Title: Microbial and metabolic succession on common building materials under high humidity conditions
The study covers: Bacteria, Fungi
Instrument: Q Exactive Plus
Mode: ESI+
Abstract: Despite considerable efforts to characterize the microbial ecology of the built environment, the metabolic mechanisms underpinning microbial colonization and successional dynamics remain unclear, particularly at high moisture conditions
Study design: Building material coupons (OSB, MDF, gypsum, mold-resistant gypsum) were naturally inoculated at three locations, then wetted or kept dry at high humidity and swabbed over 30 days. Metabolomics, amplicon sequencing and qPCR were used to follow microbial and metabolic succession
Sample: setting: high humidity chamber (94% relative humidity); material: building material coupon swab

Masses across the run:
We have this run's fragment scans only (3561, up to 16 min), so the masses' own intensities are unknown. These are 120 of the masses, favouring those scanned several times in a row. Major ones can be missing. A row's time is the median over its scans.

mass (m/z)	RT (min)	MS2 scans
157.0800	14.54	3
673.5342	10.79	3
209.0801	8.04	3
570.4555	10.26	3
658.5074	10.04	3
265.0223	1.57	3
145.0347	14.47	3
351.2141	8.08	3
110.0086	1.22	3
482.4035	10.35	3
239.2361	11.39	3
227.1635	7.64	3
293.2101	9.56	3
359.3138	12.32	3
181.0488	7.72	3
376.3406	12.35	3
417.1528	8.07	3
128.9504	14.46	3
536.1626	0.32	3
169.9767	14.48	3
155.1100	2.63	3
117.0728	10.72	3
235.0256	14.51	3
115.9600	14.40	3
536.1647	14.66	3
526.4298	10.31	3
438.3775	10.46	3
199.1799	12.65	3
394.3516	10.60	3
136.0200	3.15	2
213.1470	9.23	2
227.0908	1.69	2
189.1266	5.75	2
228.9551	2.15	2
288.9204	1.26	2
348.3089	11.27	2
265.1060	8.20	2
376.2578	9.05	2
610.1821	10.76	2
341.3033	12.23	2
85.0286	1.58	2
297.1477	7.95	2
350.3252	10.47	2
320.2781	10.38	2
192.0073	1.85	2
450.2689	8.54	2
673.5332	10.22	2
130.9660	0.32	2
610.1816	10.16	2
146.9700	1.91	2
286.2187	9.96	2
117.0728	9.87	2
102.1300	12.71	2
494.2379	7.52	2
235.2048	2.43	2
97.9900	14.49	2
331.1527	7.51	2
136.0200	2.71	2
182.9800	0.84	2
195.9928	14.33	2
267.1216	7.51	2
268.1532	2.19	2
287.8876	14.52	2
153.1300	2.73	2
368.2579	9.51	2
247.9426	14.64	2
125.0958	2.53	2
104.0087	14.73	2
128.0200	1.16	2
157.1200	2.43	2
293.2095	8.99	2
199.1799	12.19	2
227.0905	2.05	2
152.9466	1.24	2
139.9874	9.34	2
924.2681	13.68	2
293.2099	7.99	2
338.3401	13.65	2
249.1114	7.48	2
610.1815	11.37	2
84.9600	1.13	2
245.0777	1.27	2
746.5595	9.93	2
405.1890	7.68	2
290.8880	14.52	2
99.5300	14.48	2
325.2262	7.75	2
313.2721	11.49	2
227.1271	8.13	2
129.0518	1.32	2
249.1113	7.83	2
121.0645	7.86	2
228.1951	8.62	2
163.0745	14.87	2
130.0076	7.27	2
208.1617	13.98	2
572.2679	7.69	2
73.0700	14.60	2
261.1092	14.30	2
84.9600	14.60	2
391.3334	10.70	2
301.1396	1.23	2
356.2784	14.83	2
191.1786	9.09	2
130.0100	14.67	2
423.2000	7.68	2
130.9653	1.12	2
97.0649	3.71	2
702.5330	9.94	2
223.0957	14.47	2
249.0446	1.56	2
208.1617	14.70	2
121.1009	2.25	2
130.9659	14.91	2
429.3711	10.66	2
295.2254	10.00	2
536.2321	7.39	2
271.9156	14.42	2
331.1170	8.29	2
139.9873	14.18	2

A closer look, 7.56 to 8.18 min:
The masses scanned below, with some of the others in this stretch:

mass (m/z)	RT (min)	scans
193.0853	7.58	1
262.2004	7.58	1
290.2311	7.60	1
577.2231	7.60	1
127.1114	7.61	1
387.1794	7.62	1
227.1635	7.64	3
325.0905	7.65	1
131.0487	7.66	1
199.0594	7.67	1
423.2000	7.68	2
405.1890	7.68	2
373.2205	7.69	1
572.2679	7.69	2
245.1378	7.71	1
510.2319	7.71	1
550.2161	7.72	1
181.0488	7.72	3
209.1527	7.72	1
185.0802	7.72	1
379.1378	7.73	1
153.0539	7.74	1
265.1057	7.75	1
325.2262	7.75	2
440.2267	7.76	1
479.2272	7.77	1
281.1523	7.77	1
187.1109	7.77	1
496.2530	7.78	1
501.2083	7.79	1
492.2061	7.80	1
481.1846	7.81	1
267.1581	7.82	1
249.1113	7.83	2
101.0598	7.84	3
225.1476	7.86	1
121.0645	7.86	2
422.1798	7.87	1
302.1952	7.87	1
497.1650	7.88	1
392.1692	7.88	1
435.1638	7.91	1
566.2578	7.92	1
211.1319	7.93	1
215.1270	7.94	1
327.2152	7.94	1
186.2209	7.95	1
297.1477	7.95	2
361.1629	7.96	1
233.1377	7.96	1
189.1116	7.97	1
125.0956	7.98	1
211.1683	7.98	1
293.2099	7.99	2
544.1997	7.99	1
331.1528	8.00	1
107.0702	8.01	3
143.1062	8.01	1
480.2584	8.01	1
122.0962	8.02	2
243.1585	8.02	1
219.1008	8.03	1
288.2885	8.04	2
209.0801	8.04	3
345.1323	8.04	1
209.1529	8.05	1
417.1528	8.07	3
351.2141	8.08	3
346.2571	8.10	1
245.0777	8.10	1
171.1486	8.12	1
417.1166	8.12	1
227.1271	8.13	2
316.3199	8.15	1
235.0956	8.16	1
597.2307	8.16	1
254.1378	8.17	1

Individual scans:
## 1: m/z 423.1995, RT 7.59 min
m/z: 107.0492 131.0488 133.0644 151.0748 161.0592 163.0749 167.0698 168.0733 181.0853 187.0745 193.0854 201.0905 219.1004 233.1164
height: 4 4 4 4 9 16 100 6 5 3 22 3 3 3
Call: Tentatively 5,5'-Dimethoxysecoisolariciresinol, COc1cc(CC(CO)C(CO)Cc2cc(OC)c(O)c(OC)c2)cc(OC)c1O (C22H30O8, [M+H]+).
Assigned peaks:
- 107.0492 C7H7O+
- 131.0488 C9H7O+
- 161.0592 C10H9O2+
- 163.0749 C10H11O2+
- 167.0698 C9H11O3+
- 181.0853 C10H13O3+
- 193.0854 C11H13O3+
Ranked candidates for C22H30O8 [M+H]+:
- 5,5'-Dimethoxysecoisolariciresinol, COc1cc(CC(CO)C(CO)Cc2cc(OC)c(O)c(OC)c2)cc(OC)c1O 0.56
- COc1cc(CC(O)C(O)CC(O)CCc2cc(OC)c(O)c(OC)c2)ccc1O 0.04
- other 0.40

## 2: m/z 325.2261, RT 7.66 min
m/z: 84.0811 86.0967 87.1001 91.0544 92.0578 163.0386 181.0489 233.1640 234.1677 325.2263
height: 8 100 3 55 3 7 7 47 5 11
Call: [M]+, C21H29N2O, CC[N+](CC)(CC(=O)Nc1c(C)cccc1C)Cc1ccccc1, Denatonium [level 2] A positional isomer or stereoisomer could give the same spectrum.
Assigned peaks:
- 84.0811 C5H10N+
- 86.0967 C5H12N+
- 91.0544 C7H7+ benzyl/tropylium
- 233.1640 C14H21N2O+ (C7H8 lost)
- 325.2263 C21H29N2O+ (precursor)

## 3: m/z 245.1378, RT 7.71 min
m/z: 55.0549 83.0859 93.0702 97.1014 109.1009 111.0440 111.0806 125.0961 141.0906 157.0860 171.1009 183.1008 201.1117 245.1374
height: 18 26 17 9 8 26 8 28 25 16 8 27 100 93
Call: Best ion formula, uncertain: C12H21O5+.
Assigned peaks:
- 55.0549 C4H7+ (C8H14O5 lost)
- 83.0859 C6H11+ (C6H10O5 lost)
- 93.0702 C7H9+ (C5H12O5 lost)
- 97.1014 C7H13+ (C5H8O5 lost)
- 109.1009 C8H13+ (C4H8O5 lost)
- 111.0440 C6H7O2+ (C6H14O3 lost)
- 111.0806 C7H11O+ (C5H10O4 lost)
- 125.0961 C8H13O+ (C4H8O4 lost)
- 141.0906 C8H13O2+ (C4H8O3 lost)
- 157.0860 C8H13O3+ (C4H8O2 lost)
- 171.1009 C9H15O3+ (C3H6O2 lost)
- 183.1008 C10H15O3+ (C2H6O2 lost)
- 201.1117 C10H17O4+ (C2H4O lost)
- 245.1374 C12H21O5+ (precursor)

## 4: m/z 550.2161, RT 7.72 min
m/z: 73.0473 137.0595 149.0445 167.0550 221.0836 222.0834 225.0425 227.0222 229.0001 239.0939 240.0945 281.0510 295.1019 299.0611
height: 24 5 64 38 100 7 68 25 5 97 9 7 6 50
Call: Reads as siloxane background ion.

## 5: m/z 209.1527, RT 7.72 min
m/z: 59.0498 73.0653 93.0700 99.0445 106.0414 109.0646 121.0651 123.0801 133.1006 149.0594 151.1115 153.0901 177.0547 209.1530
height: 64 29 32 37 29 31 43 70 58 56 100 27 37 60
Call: Composition C13H21O2+; not identified further.
Assigned peaks:
- 59.0498 C3H7O+ (C10H14O lost)
- 73.0653 C4H9O+ (C9H12O lost)
- 93.0700 C7H9+ (C6H12O2 lost)
- 99.0445 C5H7O2+ (C8H14 lost)
- 106.0414 C7H6O+•
- 109.0646 C7H9O+ (C6H12O lost)
- 121.0651 C8H9O+ (C5H12O lost)
- 123.0801 C8H11O+ (C5H10O lost)
- 133.1006 C10H13+ (C3H8O2 lost)
- 151.1115 C10H15O+ (C3H6O lost)
- 153.0901 C9H13O2+ (C4H8 lost)
- 209.1530 C13H21O2+ (precursor)

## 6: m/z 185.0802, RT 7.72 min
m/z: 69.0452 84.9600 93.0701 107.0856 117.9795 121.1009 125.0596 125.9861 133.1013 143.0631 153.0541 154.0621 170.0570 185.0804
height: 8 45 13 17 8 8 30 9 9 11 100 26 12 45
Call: Ion C9H13O4+, likely [M+H]+ of C9H12O4; structure open.
Assigned peaks:
- 93.0701 C7H9+ (C2H4O4 lost)
- 107.0856 C8H11+ (CH2O4 lost)
- 125.0596 C7H9O2+ (C2H4O2 lost)
- 153.0541 C8H9O3+ (CH4O lost)
- 154.0621 C8H10O3+•
- 170.0570 C8H10O4+•
- 185.0804 C9H13O4+ (precursor)

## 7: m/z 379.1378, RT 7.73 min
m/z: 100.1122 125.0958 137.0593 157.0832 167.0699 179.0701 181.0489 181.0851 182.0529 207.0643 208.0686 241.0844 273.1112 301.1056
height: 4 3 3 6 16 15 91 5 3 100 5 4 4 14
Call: Ion C19H23O8+, likely [M+H]+ of C19H22O8; structure open.
Assigned peaks:
- 167.0699 C9H11O3+
- 179.0701 C10H11O3+
- 181.0489 C9H9O4+ (C10H14O4 lost)
- 181.0851 C10H13O3+ (C9H10O5 lost)
- 207.0643 C11H11O4+ (C8H12O4 lost)
- 273.1112 C16H17O4+ (C3H6O4 lost)
- 301.1056 C17H17O5+ (C2H6O3 lost)
Ranked candidates for C19H22O8 [M+H]+:
- COc1cc(C(=O)C(CO)c2cc(OC)c(O)c(OC)c2)cc(OC)c1O 0.18
- COc1cc(C(=O)C(CO)Oc2c(OC)cccc2OC)cc(OC)c1O 0.07
- other 0.75

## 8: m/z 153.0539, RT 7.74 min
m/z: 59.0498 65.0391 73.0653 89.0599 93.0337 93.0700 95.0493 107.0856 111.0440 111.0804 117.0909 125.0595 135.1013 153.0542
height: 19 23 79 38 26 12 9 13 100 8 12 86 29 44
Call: Composition C8H9O3+; not identified further.
Assigned peaks:
- 65.0391 C5H5+ (C3H4O3 lost)
- 93.0337 C6H5O+ (C2H4O2 lost)
- 95.0493 C6H7O+ (C2H2O2 lost)
- 111.0440 C6H7O2+ (C2H2O lost)
- 125.0595 C7H9O2+ (CO lost)
- 153.0542 C8H9O3+ (precursor)

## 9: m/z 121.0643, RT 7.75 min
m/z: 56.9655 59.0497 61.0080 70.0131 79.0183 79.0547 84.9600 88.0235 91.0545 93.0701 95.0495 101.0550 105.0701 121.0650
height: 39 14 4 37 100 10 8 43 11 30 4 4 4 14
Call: Composition C8H9O+; not identified further.
Assigned peaks:
- 79.0183 C5H3O+ (C3H6 lost)
- 79.0547 C6H7+ (C2H2O lost)
- 91.0545 C7H7+ (CH2O lost)
- 93.0701 C7H9+ (CO lost)
- 121.0650 C8H9O+ (precursor)

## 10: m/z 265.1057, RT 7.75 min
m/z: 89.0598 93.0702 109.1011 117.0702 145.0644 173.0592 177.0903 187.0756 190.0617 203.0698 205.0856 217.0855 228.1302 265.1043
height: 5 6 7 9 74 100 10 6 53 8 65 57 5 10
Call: Composition C14H17O5+; not identified further.
Assigned peaks:
- 89.0598 C4H9O2+ (C10H8O3 lost)
- 93.0702 C7H9+ (C7H8O5 lost)
- 109.1011 C8H13+ (C6H4O5 lost)
- 117.0702 C9H9+ (C5H8O5 lost)
- 145.0644 C10H9O+ (C4H8O4 lost)
- 173.0592 C11H9O2+ (C3H8O3 lost)
- 177.0903 C11H13O2+ (C3H4O3 lost)
- 187.0756 C12H11O2+ (C2H6O3 lost)
- 190.0617 C11H10O3+•
- 203.0698 C12H11O3+ (C2H6O2 lost)
- 205.0856 C12H13O3+ (C2H4O2 lost)
- 217.0855 C13H13O3+ (CH4O2 lost)
- 265.1043 C14H17O5+ (precursor)

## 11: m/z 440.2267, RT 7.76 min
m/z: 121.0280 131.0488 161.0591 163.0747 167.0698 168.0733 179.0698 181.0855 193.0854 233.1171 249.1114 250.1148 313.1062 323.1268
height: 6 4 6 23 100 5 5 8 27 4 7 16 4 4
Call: Comes out with scan 1, and the two masses fit one molecule, C22H30O8, as [M+H]+ there and [M+NH4]+ here. That would make the ion C22H34NO8+.
Assigned peaks:
- 121.0280 C7H5O2+
- 131.0488 C9H7O+
- 161.0591 C10H9O2+
- 163.0747 C10H11O2+
- 167.0698 C9H11O3+
- 179.0698 C10H11O3+
- 181.0855 C10H13O3+
- 193.0854 C11H13O3+
- 233.1171 C14H17O3+
- 249.1114 C14H17O4+ (C8H17NO4 lost)
Ranked candidates for C22H30O8 [M+NH4]+:
- 5,5'-Dimethoxysecoisolariciresinol, COc1cc(CC(CO)C(CO)Cc2cc(OC)c(O)c(OC)c2)cc(OC)c1O 0.34
- COc1cc(CC(O)C(O)CC(O)CCc2cc(OC)c(O)c(OC)c2)ccc1O 0.05
- other 0.61

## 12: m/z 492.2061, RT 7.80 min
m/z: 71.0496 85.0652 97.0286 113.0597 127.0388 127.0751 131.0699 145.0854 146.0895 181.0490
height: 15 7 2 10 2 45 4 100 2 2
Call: Ion C21H34NO12+, likely [M+NH4]+ of C21H30O12; structure open.
Assigned peaks:
- 71.0496 C4H7O+
- 85.0652 C5H9O+
- 113.0597 C6H9O2+
- 127.0751 C7H11O2+
- 145.0854 C7H13O3+

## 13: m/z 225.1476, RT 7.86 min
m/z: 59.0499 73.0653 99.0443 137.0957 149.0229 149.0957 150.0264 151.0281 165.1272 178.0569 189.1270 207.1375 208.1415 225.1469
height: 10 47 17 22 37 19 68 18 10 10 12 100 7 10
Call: Ion C13H21O3+, likely [M+H]+ of C13H20O3; structure open.
Assigned peaks:
- 59.0499 C3H7O+ (C10H14O2 lost)
- 73.0653 C4H9O+ (C9H12O2 lost)
- 99.0443 C5H7O2+ (C8H14O lost)
- 137.0957 C9H13O+ (C4H8O2 lost)
- 149.0957 C10H13O+ (C3H8O2 lost)
- 165.1272 C11H17O+ (C2H4O2 lost)
- 189.1270 C13H17O+ (2 H2O lost)
- 207.1375 C13H19O2+ (H2O lost)
- 225.1469 C13H21O3+ (precursor)

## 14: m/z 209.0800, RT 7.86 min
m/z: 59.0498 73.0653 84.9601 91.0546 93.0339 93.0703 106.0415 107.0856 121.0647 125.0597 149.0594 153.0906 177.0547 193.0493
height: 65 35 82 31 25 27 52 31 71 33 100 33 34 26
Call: Composition C11H13O4+; not identified further.
Assigned peaks:
- 59.0498 C3H7O+ (C8H6O3 lost)
- 73.0653 C4H9O+ (C7H4O3 lost)
- 91.0546 C7H7+ (C4H6O4 lost)
- 93.0339 C6H5O+ (C5H8O3 lost)
- 93.0703 C7H9+ (C4H4O4 lost)
- 106.0415 C7H6O+•
- 107.0856 C8H11+ (C3H2O4 lost)
- 121.0647 C8H9O+ (C3H4O3 lost)
- 125.0597 C7H9O2+ (C4H4O2 lost)
- 149.0594 C9H9O2+ (C2H4O2 lost)
- 153.0906 C9H13O2+ (C2O2 lost)
- 177.0547 C10H9O3+ (CH4O lost)
- 193.0493 C10H9O4+ (CH4 lost)
Ranked candidates for C11H14O5 [M+H-H2O]+:
- Genipin, COC(=O)C1=COC(O)C2C(CO)=CCC12 0.17
- other 0.83

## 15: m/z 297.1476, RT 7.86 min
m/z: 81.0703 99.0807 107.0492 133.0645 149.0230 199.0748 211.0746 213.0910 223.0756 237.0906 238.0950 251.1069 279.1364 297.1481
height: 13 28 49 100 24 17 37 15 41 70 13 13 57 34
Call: Composition C19H21O3+; not identified further. Class: Diarylheptanoids.
Assigned peaks:
- 81.0703 C6H9+
- 99.0807 C6H11O+ (C13H10O2 lost)
- 107.0492 C7H7O+ (C12H14O2 lost)
- 133.0645 C9H9O+ (C10H12O2 lost)
- 149.0230 C8H5O3+ (C11H16 lost)
- 199.0748 C13H11O2+ (C6H10O lost)
- 211.0746 C14H11O2+ (C5H10O lost)
- 213.0910 C14H13O2+ (C5H8O lost)
- 223.0756 C15H11O2+ (C4H10O lost)
- 237.0906 C16H13O2+ (C3H8O lost)
- 251.1069 C17H15O2+ (C2H6O lost)
- 279.1364 C19H19O2+ (H2O lost)
- 297.1481 C19H21O3+ (precursor)

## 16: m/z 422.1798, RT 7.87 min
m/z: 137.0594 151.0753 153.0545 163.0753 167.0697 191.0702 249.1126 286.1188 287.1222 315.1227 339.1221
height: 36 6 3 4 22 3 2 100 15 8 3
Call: Ion C21H28NO8+, likely [M+NH4]+ of C21H24O8; structure open.
Assigned peaks:
- 137.0594 C8H9O2+
- 151.0753 C9H11O2+
- 163.0753 C10H11O2+
- 167.0697 C9H11O3+
- 286.1188 C17H18O4+•
- 315.1227 C18H19O5+ (C3H9NO3 lost)

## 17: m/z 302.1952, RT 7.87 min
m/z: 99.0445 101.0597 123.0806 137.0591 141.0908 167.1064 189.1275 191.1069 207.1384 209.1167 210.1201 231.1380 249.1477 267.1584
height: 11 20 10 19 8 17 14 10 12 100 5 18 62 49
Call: Ion C15H28NO5+, likely [M+NH4]+ of C15H24O5; structure open.
Assigned peaks:
- 99.0445 C5H7O2+
- 101.0597 C5H9O2+
- 123.0806 C8H11O+ (C7H17NO4 lost)
- 137.0591 C8H9O2+
- 141.0908 C8H13O2+ (C7H15NO3 lost)
- 167.1064 C10H15O2+ (C5H13NO3 lost)
- 189.1275 C13H17O+
- 191.1069 C12H15O2+
- 207.1384 C13H19O2+
- 209.1167 C12H17O3+
- 231.1380 C15H19O2+
- 249.1477 C15H21O3+ (2 H2O + NH3 lost)
- 267.1584 C15H23O4+ (H2O + NH3 lost)

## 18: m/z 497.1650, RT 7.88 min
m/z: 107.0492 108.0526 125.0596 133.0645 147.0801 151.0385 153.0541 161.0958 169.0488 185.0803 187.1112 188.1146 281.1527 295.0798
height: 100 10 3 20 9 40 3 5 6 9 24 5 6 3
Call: Ion C23H29O12+, likely [M+H]+ of C23H28O12; structure open.
Assigned peaks:
- 107.0492 C7H7O+
- 133.0645 C9H9O+
- 147.0801 C10H11O+
- 151.0385 C8H7O3+
- 161.0958 C11H13O+
- 169.0488 C8H9O4+
- 185.0803 C9H13O4+
- 187.1112 C13H15O+
- 281.1527 C19H21O2+
Ranked candidates for C23H28O12 [M+H]+:
- COc1cc(C(=O)OCC2OC(Oc3cc(OC)c(OC)c(OC)c3)C(O)C(O)C2O)ccc1O 0.13
- other 0.87

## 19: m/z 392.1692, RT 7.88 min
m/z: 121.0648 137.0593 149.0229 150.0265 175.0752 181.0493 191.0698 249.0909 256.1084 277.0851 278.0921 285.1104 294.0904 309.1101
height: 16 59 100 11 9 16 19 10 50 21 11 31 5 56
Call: Ion C20H26NO7+, likely [M+NH4]+ of C20H22O7; structure open.
Assigned peaks:
- 121.0648 C8H9O+
- 137.0593 C8H9O2+
- 149.0229 C8H5O3+
- 175.0752 C11H11O2+
- 181.0493 C9H9O4+
- 191.0698 C11H11O3+
- 249.0909 C17H13O2+
- 256.1084 C16H16O3+•
- 277.0851 C18H13O3+
- 278.0921 C18H14O3+•
- 285.1104 C17H17O4+ (C3H9NO3 lost)

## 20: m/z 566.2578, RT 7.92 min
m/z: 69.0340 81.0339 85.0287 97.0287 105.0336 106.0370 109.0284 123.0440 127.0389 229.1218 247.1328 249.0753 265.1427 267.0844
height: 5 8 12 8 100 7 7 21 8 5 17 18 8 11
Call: Ion C28H40NO11+, likely [M+NH4]+ of C28H36O11; structure open.
Assigned peaks:
- 69.0340 C4H5O+
- 81.0339 C5H5O+
- 85.0287 C4H5O2+
- 97.0287 C5H5O2+
- 105.0336 C7H5O+
- 109.0284 C6H5O2+
- 123.0440 C7H7O2+
- 127.0389 C6H7O3+
- 229.1218 C15H17O2+
- 247.1328 C15H19O3+
- 249.0753 C13H13O5+
- 265.1427 C15H21O4+

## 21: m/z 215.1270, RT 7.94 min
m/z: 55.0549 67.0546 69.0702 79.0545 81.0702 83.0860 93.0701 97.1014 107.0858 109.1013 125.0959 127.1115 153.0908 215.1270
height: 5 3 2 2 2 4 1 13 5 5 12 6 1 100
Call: Composition C11H19O4+; not identified further.
Assigned peaks:
- 55.0549 C4H7+ (C7H12O4 lost)
- 67.0546 C5H7+ (C6H12O4 lost)
- 69.0702 C5H9+ (C6H10O4 lost)
- 79.0545 C6H7+ (C5H12O4 lost)
- 81.0702 C6H9+ (C5H10O4 lost)
- 83.0860 C6H11+ (C5H8O4 lost)
- 93.0701 C7H9+ (C4H10O4 lost)
- 97.1014 C7H13+ (C4H6O4 lost)
- 107.0858 C8H11+ (C3H8O4 lost)
- 109.1013 C8H13+ (C3H6O4 lost)
- 125.0959 C8H13O+ (C3H6O3 lost)
- 127.1115 C8H15O+ (C3H4O3 lost)
- 153.0908 C9H13O2+ (C2H6O2 lost)
- 215.1270 C11H19O4+ (precursor)

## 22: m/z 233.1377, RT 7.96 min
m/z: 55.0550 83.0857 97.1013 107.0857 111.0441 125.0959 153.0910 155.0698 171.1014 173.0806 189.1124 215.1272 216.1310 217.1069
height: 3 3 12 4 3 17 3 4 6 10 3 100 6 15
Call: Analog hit: Azelaic acid | O=C(O)CCCCCCCC(=O)O | [M+H]+ | delta +44.0262 | +C2H4O. Likely C11H20O5, observed as [M+H]+. The scaffold is a hypothesis.
Assigned peaks:
- 55.0550 C4H7+ (C7H14O5 lost)
- 83.0857 C6H11+ (C5H10O5 lost)
- 97.1013 C7H13+ (C4H8O5 lost)
- 107.0857 C8H11+
- 125.0959 C8H13O+ (C3H8O4 lost)
- 153.0910 C9H13O2+
- 171.1014 C9H15O3+ (C2H6O2 lost)
- 215.1272 C11H19O4+ (H2O lost)

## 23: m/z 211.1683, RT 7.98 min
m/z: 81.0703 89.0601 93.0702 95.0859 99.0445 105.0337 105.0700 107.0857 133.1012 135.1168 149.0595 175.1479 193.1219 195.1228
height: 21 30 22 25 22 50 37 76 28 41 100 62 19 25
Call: Ion C13H23O2+, likely [M+H]+ of C13H22O2; structure open.
Assigned peaks:
- 81.0703 C6H9+ (C7H14O2 lost)
- 93.0702 C7H9+ (C6H14O2 lost)
- 95.0859 C7H11+ (C6H12O2 lost)
- 99.0445 C5H7O2+ (C8H16 lost)
- 105.0700 C8H9+
- 107.0857 C8H11+ (C5H12O2 lost)
- 133.1012 C10H13+
- 135.1168 C10H15+ (C3H8O2 lost)
- 175.1479 C13H19+ (2 H2O lost)

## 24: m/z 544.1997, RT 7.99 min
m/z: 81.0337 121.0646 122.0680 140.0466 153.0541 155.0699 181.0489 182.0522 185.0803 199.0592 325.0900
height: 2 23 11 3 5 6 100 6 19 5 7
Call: Tentatively COc1cc(C(=O)OCC2OC(Oc3cc(OC)c(OC)c(OC)c3)C(O)C(O)C2O)cc(OC)c1O or a related isomer (C24H30O13, [M+NH4]+).
Assigned peaks:
- 121.0646 C8H9O+
- 153.0541 C8H9O3+
- 155.0699 C8H11O3+
- 181.0489 C9H9O4+
- 185.0803 C9H13O4+
- 199.0592 C9H11O5+
- 325.0900 C15H17O8+
Ranked candidates for C24H30O13 [M+NH4]+:
- COc1cc(C(=O)OCC2OC(Oc3cc(OC)c(OC)c(OC)c3)C(O)C(O)C2O)cc(OC)c1O 0.38
- other 0.62

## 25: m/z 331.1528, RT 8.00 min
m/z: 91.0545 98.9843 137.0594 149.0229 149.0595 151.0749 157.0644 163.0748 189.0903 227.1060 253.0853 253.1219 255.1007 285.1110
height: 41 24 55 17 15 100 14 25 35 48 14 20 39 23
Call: Ion C19H23O5+, likely [M+H]+ of C19H22O5; structure open.
Assigned peaks:
- 91.0545 C7H7+
- 137.0594 C8H9O2+ (C11H14O3 lost)
- 149.0229 C8H5O3+ (C11H18O2 lost)
- 149.0595 C9H9O2+ (C10H14O3 lost)
- 151.0749 C9H11O2+ (C10H12O3 lost)
- 157.0644 C11H9O+ (C8H14O4 lost)
- 163.0748 C10H11O2+ (C9H12O3 lost)
- 189.0903 C12H13O2+ (C7H10O3 lost)
- 227.1060 C15H15O2+ (C4H8O3 lost)
- 253.0853 C16H13O3+
- 253.1219 C17H17O2+ (C2H6O3 lost)
- 255.1007 C16H15O3+ (C3H8O2 lost)
- 285.1110 C17H17O4+ (C2H6O lost)

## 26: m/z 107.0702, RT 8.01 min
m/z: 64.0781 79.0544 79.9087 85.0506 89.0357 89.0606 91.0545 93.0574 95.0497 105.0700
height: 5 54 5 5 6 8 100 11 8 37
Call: Composition C4H11O3+; not identified further. This scan alone may not settle the call. Much of the strong signal is not assigned to this ion.

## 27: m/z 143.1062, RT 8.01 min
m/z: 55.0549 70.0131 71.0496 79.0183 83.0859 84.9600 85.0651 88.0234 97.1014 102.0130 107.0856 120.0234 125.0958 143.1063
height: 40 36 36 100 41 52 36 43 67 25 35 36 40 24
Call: Ion C8H15O2+, likely [M+H]+ of C8H14O2; structure open.
Assigned peaks:
- 55.0549 C4H7+ (C4H8O2 lost)
- 71.0496 C4H7O+ (C4H8O lost)
- 83.0859 C6H11+ (C2H4O2 lost)
- 85.0651 C5H9O+ (C3H6O lost)
- 97.1014 C7H13+ (CH2O2 lost)
- 107.0856 C8H11+ (2 H2O lost)
- 125.0958 C8H13O+ (H2O lost)
- 143.1063 C8H15O2+ (precursor)

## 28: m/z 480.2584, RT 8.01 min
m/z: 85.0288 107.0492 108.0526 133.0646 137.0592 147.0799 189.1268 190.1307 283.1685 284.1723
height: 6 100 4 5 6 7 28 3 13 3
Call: Level 2: 2-[1,7-bis(4-hydroxyphenyl)heptan-3-yloxy]-6-(hydroxymethyl)oxane-3,4,5-triol | C25H34O8 | [M+NH4]+ | OCC1OC(OC(CCCCc2ccc(O)cc2)CCc2ccc(O)cc2)C(O)C(O)C1O Stereochemistry is not determined.
Assigned peaks:
- 85.0288 C4H5O2+
- 107.0492 C7H7O+
- 133.0646 C9H9O+
- 147.0799 C10H11O+
- 189.1268 C13H17O+
- 283.1685 C19H23O2+ (C6H15NO6 lost)

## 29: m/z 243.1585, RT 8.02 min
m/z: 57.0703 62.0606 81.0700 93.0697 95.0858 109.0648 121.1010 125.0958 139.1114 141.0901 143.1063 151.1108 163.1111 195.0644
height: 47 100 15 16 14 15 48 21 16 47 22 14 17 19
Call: Best ion formula, uncertain: C13H23O4+.
Assigned peaks:
- 57.0703 C4H9+ (C9H14O4 lost)
- 81.0700 C6H9+ (C7H14O4 lost)
- 93.0697 C7H9+ (C6H14O4 lost)
- 95.0858 C7H11+ (C6H12O4 lost)
- 109.0648 C7H9O+ (C6H14O3 lost)
- 121.1010 C9H13+ (C4H10O4 lost)
- 125.0958 C8H13O+ (C5H10O3 lost)
- 139.1114 C9H15O+ (C4H8O3 lost)
- 141.0901 C8H13O2+ (C5H10O2 lost)
- 143.1063 C8H15O2+ (C5H8O2 lost)
- 151.1108 C10H15O+ (C3H8O3 lost)
- 163.1111 C11H15O+
Ranked candidates for C13H22O4 [M+H]+:
- dimethyl 2-octylidenepropanedioate, CCCCCCCC=C(C(=O)OC)C(=O)OC 0.09
- 2-(6-oxooxan-2-yl)propan-2-yl 2-methylbutanoate, CCC(C)C(=O)OC(C)(C)C1CCCC(=O)O1 0.04
- other 0.87

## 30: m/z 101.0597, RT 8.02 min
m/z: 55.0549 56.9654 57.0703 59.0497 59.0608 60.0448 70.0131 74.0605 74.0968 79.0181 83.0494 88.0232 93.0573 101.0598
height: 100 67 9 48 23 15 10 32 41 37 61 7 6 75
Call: Composition C5H9O2+; not identified further. This scan alone may not settle the call.

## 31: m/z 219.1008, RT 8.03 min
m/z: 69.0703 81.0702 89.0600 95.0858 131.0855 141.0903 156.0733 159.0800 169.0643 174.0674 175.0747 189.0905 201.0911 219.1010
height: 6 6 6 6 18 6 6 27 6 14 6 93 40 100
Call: Composition C13H15O3+; not identified further.
Assigned peaks:
- 69.0703 C5H9+ (C8H6O3 lost)
- 81.0702 C6H9+ (C7H6O3 lost)
- 95.0858 C7H11+ (C6H4O3 lost)
- 131.0855 C10H11+ (C3H4O3 lost)
- 159.0800 C11H11O+ (C2H4O2 lost)
- 169.0643 C12H9O+
- 174.0674 C11H10O2+•
- 175.0747 C11H11O2+ (C2H4O lost)
- 189.0905 C12H13O2+ (CH2O lost)
- 201.0911 C13H13O2+ (H2O lost)
- 219.1010 C13H15O3+ (precursor)

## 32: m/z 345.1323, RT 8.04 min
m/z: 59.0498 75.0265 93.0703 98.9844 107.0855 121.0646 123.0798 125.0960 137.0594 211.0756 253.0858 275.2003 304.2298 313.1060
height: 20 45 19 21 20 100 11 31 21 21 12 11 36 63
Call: Ion C19H21O6+, likely [M+H]+ of C19H20O6; structure open.
Assigned peaks:
- 59.0498 C3H7O+
- 93.0703 C7H9+
- 107.0855 C8H11+
- 121.0646 C8H9O+
- 123.0798 C8H11O+
- 125.0960 C8H13O+
- 137.0594 C8H9O2+
- 211.0756 C14H11O2+ (C5H10O4 lost)
- 253.0858 C16H13O3+ (C3H8O3 lost)
- 313.1060 C18H17O5+ (CH4O lost)

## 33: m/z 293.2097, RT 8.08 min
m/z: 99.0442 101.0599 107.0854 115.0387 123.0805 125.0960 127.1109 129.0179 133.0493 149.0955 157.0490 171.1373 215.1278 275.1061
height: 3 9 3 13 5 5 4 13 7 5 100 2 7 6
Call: Composition C18H29O3+; not identified further. This ion alone may not settle the call. Much of the strong signal is not assigned to this ion.

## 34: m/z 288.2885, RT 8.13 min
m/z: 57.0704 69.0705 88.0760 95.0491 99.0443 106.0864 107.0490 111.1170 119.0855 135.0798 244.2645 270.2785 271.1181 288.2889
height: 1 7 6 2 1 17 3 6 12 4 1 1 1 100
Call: Composition C17H38NO2+; not identified further.
Assigned peaks:
- 57.0704 C4H9+
- 69.0705 C5H9+
- 88.0760 C4H10NO+
- 106.0864 C4H12NO2+ (C13H26 lost)
- 111.1170 C8H15+
- 244.2645 C15H34NO+ (C2H4O lost)
- 270.2785 C17H36NO+ (H2O lost)
- 288.2889 C17H38NO2+ (precursor)

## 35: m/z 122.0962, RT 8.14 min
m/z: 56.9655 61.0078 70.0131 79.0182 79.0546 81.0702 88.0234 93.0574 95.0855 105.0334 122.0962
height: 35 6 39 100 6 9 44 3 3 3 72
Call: Composition C8H12N+; not identified further. This scan alone may not settle the call. Much of the strong signal is not assigned to this ion.

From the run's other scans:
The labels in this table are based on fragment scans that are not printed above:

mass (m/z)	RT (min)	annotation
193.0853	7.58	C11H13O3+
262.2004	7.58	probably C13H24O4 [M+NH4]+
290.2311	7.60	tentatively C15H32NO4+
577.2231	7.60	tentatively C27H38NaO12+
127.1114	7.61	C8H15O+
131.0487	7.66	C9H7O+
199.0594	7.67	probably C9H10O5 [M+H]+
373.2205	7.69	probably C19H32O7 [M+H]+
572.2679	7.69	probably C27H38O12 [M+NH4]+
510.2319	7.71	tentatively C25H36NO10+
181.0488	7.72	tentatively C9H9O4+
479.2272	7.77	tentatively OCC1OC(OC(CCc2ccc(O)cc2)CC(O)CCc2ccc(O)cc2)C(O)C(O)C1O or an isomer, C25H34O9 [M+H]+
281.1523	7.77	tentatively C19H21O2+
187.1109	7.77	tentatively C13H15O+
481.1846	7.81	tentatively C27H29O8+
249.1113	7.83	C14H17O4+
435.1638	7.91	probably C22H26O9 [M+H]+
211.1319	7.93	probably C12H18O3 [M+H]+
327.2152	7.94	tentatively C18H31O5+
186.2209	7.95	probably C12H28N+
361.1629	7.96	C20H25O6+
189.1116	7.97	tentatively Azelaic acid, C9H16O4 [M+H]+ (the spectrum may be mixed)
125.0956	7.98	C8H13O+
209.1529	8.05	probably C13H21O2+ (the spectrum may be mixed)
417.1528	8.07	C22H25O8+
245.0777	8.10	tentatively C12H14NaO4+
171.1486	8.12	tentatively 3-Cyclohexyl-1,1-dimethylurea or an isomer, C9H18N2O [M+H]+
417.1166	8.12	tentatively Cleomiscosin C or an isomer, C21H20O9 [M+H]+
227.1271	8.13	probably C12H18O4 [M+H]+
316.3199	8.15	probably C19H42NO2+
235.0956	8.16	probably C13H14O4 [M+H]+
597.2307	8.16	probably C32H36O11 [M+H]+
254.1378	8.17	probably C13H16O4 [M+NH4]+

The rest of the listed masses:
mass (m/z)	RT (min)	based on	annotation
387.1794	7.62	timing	probably [M+H-2H2O]+ of the molecule that gives 423.2000 (tentatively 5,5'-Dimethoxysecoisolariciresinol)
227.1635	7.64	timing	probably [M+H-H2O]+ of the molecule that gives 262.2004 (C13H24O4)
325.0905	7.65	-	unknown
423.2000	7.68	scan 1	tentatively 5,5'-Dimethoxysecoisolariciresinol, C22H30O8 [M+H]+
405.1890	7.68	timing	probably [M+H-H2O]+ of the molecule that gives 423.2000 (tentatively 5,5'-Dimethoxysecoisolariciresinol)
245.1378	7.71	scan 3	tentatively C12H21O5+
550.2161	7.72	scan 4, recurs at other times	probably a siloxane background ion (perhaps background, or a peak's tail)
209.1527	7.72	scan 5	C13H21O2+
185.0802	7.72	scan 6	probably C9H12O4 [M+H]+
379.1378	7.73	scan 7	probably C19H22O8 [M+H]+
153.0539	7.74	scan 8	C8H9O3+
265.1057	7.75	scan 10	C14H17O5+
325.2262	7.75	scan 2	putatively Denatonium, C21H29N2O [M]+, usually a lab contaminant
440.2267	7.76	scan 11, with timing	probably [M+NH4]+ of the molecule that gives 423.2000 (tentatively 5,5'-Dimethoxysecoisolariciresinol)
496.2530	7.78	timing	probably [M+NH4]+ of the molecule that gives 479.2272 (C25H34O9)
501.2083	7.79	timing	probably [M+Na]+ of the molecule that gives 479.2272 (C25H34O9)
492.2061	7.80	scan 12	probably C21H30O12 [M+NH4]+
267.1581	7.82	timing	probably [M+H-H2O]+ of the molecule that gives 302.1952 (C15H24O5)
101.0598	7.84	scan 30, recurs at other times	probably C5H9O2+ (perhaps background, or a peak's tail)
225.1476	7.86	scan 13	probably C13H20O3 [M+H]+
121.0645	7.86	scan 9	C8H9O+
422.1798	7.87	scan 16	probably C21H24O8 [M+NH4]+
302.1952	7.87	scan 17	probably C15H24O5 [M+NH4]+
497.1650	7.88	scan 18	probably C23H28O12 [M+H]+
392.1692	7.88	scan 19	probably C20H22O7 [M+NH4]+
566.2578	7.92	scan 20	probably C28H36O11 [M+NH4]+
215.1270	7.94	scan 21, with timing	probably [M+H-H2O]+ of the molecule that gives 233.1377 (C11H20O5)
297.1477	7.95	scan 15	C19H21O3+
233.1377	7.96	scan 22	probably C11H20O5 [M+H]+
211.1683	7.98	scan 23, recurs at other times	probably C13H22O2 [M+H]+ (perhaps background, or a peak's tail)
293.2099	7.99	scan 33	probably C18H29O3+ (the spectrum may be mixed)
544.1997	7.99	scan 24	tentatively COc1cc(C(=O)OCC2OC(Oc3cc(OC)c(OC)c(OC)c3)C(O)C(O)C2O)cc(OC)c1O or an isomer, C24H30O13 [M+NH4]+
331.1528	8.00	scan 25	probably C19H22O5 [M+H]+
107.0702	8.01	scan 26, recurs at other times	probably C4H11O3+ (the spectrum may be mixed) (perhaps background, or a peak's tail)
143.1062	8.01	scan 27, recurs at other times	probably C8H14O2 [M+H]+ (perhaps background, or a peak's tail)
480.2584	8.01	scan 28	putatively 2-[1,7-bis(4-hydroxyphenyl)heptan-3-yloxy]-6-(hydroxymethyl)oxane-3,4,5-triol or an isomer, C25H34O8 [M+NH4]+
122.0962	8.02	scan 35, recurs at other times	probably C8H12N+ (the spectrum may be mixed) (perhaps background, or a peak's tail)
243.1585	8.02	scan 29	tentatively C13H23O4+
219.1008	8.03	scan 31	C13H15O3+
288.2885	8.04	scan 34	C17H38NO2+
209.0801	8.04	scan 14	C11H13O4+
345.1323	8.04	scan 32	probably C19H20O6 [M+H]+
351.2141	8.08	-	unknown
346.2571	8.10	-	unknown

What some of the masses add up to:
- At 7.58 min, 2 masses probably come from one molecule, C13H24O4: 262.2004 [M+NH4]+ and 227.1635 [M+H-H2O]+.
- At 7.68 min, 4 masses probably come from one molecule, tentatively 5,5'-Dimethoxysecoisolariciresinol (C22H30O8): 423.2000 [M+H]+, 440.2267 [M+NH4]+, 405.1890 [M+H-H2O]+ and 387.1794 [M+H-2H2O]+.
- At 7.77 min, 3 masses probably come from one molecule, tentatively OCC1OC(OC(CCc2ccc(O)cc2)CC(O)CCc2ccc(O)cc2)C(O)C(O)C1O or an isomer (C25H34O9): 479.2272 [M+H]+, 501.2083 [M+Na]+ and 496.2530 [M+NH4]+.
- At 7.87 min, 2 masses probably come from one molecule, C15H24O5: 302.1952 [M+NH4]+ and 267.1581 [M+H-H2O]+.
- At 7.96 min, 2 masses probably come from one molecule, C11H20O5: 233.1377 [M+H]+ and 215.1270 [M+H-H2O]+.